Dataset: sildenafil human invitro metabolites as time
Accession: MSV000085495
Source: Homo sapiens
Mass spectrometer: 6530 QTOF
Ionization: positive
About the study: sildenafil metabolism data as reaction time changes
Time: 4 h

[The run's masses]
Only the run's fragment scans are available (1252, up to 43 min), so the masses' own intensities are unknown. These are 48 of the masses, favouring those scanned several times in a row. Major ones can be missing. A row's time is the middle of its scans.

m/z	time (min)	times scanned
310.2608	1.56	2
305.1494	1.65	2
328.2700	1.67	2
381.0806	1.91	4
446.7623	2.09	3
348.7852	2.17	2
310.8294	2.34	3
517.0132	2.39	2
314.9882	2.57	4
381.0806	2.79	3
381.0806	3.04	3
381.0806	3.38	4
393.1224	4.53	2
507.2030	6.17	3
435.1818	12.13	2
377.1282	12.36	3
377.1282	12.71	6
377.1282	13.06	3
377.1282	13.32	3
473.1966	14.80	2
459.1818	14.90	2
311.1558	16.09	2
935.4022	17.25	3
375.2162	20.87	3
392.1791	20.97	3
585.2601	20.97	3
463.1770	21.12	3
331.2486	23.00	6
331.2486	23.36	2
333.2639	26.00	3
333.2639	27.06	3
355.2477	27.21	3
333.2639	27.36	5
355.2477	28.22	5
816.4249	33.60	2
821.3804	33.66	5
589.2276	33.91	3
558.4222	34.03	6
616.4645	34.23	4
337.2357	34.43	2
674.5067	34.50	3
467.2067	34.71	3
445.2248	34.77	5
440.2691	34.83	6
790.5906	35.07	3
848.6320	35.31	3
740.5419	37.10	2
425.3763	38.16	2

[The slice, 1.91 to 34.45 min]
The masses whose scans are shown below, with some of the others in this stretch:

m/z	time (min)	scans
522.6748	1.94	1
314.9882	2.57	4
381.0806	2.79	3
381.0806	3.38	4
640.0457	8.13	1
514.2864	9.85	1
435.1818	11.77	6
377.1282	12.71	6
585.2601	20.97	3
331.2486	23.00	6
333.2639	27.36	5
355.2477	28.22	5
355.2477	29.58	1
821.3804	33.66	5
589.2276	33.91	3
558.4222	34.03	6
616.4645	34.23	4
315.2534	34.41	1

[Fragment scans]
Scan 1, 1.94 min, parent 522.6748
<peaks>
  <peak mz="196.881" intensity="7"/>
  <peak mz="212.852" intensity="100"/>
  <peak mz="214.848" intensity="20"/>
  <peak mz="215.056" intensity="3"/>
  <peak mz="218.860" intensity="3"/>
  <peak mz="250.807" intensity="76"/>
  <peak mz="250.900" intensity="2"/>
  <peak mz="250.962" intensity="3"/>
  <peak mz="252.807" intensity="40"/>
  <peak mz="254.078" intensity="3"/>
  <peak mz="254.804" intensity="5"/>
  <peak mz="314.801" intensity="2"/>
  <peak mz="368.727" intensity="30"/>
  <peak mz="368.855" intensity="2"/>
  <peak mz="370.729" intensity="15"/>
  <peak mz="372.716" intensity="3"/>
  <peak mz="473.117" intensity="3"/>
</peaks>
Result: Likely inorganic or metal-containing ion. Confidence 0.80.

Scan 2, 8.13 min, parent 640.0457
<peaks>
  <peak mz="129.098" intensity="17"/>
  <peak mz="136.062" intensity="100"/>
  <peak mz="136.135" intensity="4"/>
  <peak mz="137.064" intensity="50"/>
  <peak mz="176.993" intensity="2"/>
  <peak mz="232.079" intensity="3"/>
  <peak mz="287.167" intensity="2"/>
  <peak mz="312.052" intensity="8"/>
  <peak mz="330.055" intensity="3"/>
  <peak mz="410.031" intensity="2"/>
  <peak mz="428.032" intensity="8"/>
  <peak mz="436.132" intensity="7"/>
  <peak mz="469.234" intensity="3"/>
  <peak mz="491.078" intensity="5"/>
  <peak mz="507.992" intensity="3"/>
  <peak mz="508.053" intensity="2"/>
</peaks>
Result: [M+H]+ of C15H24N5O17P3; a weak lead is Nc1ncnc2c1ncn2C1OC(COP(=O)(O)OP(=O)(O)OCC(O)C(O)C(O)C=O)C(O)C1OP(=O)(O)O or something close to it. Confidence 0.52. Class: Purine nucleotides.
Chance of each structure for C15H24N5O17P3 [M+H]+: Nc1ncnc2c1ncn2C1OC(COP(=O)(O)OP(=O)(O)OCC(O)C(O)C(O)C=O)C(O)C1OP(=O)(O)O, p=0.06 | Nc1ncnc2c1ncn2C1OC(COP(=O)(O)OP(=O)(O)OCC2OC(O)C(O)C2O)C(O)C1OP(=O)(O)O, p=0.05 | ADP-ribose 2'-phosphate, Nc1ncnc2c1ncn2C1OC(COP(=O)(O)OP(=O)(O)OC2OC(CO)C(O)C2O)C(O)C1OP(=O)(O)O, p=0.03 | none of these, p=0.86
Fragment ions: 136.062: C5H6N5+ | 312.052: C4H14N3O13+

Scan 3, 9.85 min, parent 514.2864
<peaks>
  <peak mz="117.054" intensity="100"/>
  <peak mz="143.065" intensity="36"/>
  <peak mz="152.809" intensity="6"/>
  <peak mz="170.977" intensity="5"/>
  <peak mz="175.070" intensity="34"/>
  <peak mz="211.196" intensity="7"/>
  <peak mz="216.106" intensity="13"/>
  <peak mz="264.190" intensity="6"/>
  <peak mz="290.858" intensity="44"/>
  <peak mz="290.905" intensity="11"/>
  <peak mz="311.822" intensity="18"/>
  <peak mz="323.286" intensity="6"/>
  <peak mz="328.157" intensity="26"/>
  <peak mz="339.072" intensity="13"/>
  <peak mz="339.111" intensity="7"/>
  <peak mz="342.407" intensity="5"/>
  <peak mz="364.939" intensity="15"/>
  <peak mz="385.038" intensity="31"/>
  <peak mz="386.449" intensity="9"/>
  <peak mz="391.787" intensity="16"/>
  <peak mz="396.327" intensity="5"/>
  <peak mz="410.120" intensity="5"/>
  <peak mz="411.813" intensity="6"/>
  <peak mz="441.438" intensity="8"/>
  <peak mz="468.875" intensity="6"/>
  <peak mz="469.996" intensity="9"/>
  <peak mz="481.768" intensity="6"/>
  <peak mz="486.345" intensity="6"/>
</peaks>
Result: Best ion formula, uncertain: C22H44NO12+. Some main peaks are unassigned, so the spectrum may be mixed.

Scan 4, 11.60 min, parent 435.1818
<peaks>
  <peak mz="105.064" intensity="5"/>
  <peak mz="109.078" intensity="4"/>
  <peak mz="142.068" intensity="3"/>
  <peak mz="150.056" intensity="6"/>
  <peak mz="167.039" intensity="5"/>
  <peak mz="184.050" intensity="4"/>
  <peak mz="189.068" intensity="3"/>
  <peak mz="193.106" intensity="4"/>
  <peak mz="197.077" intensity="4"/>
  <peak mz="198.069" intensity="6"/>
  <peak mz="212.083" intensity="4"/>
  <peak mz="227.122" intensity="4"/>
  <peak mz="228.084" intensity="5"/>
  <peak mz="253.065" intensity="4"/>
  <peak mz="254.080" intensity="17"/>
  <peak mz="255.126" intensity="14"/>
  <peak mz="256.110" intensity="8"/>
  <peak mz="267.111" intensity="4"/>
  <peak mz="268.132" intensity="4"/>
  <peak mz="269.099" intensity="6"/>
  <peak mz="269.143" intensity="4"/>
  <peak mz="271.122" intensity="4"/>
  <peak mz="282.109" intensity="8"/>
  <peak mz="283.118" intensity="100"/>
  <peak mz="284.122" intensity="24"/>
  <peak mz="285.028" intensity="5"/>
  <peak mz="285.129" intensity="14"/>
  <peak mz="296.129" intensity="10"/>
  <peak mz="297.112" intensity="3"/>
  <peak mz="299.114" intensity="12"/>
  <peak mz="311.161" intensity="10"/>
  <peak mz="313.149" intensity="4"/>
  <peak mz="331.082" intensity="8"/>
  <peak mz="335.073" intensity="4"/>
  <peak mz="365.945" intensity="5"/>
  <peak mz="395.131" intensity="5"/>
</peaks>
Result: Best ion formula, uncertain: C19H27N6O4S+. Confidence 0.57.
Chance of each structure for C19H26N6O4S [M+H]+: CCCc1nc(C)c2c(=O)[nH]c(-c3cc(S(=O)(=O)NCCN)ccc3OCC)nn12, p=0.13 | none of these, p=0.87
Fragment ions: 167.039: C6H7N4S+ | 198.069: C8H12N3OS+ | 227.122: C11H19N2OS+ | 228.084: C14H14NS+ | 253.065: C11H13N2O3S+ | 255.126: C16H17NO2+• | 285.129: C16H19N3S+• | 299.114: C15H15N4O3+ | 311.161: C16H19N6O+

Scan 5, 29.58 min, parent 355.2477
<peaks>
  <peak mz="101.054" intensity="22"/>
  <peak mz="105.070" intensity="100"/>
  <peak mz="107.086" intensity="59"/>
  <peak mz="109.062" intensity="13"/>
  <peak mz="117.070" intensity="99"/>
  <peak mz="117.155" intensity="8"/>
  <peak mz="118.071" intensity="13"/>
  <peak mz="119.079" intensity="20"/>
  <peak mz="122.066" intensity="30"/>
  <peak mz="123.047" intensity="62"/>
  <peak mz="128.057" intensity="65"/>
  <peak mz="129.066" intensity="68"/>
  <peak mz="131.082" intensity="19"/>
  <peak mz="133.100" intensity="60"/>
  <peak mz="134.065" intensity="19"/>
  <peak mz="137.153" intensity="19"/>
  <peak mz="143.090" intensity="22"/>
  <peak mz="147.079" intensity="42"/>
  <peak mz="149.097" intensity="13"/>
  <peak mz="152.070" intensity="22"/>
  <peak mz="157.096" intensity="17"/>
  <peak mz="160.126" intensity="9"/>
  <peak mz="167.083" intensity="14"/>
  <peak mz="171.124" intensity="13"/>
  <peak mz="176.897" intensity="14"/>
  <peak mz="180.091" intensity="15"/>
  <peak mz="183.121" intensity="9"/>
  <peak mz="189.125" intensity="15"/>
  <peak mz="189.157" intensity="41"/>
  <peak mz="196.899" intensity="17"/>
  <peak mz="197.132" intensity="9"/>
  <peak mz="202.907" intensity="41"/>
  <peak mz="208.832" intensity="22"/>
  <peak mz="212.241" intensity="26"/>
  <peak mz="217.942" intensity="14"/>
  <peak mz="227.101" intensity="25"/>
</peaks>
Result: Best ion formula, uncertain: C20H35O5+. Some main peaks are unassigned, so the spectrum may be mixed.

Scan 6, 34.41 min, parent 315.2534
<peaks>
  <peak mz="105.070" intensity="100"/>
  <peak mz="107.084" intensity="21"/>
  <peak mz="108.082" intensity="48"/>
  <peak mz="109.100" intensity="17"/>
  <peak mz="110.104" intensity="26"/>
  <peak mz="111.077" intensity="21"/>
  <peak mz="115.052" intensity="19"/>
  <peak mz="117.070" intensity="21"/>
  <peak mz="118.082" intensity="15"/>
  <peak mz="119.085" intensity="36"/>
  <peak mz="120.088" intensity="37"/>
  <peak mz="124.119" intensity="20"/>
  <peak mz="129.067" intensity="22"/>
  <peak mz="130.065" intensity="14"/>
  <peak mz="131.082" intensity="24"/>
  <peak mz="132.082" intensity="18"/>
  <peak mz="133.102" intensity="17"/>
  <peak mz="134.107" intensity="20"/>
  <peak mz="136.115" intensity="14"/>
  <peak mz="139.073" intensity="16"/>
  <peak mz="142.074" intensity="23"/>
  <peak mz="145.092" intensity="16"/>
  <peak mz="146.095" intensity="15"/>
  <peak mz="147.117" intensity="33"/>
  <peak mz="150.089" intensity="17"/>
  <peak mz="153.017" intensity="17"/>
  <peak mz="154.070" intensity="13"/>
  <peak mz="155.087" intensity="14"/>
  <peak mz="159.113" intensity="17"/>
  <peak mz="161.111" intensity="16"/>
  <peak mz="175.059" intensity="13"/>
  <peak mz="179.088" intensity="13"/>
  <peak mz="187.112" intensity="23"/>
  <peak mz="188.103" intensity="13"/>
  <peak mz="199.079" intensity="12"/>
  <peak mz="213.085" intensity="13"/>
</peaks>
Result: Best ion formula, uncertain: C18H35O4+. Some main peaks are unassigned, so the spectrum may be mixed.

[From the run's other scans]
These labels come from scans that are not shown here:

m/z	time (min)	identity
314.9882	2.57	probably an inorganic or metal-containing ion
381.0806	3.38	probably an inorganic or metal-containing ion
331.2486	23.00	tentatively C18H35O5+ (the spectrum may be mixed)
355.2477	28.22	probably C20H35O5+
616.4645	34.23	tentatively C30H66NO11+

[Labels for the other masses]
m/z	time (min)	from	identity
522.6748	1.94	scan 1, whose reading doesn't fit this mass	unlabelled
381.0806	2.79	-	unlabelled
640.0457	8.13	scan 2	tentatively Nc1ncnc2c1ncn2C1OC(COP(=O)(O)OP(=O)(O)OCC(O)C(O)C(O)C=O)C(O)C1OP(=O)(O)O or an isomer, C15H24N5O17P3 [M+H]+
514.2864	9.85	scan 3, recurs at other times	tentatively C22H44NO12+ (the spectrum may be mixed) (perhaps background, or a peak's tail)
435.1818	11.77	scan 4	tentatively C19H27N6O4S+
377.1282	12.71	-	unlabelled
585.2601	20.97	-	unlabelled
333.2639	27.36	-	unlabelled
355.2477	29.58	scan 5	tentatively C20H35O5+ (the spectrum may be mixed)
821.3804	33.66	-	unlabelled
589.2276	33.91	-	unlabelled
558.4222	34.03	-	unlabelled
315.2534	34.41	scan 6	tentatively C18H35O4+ (the spectrum may be mixed)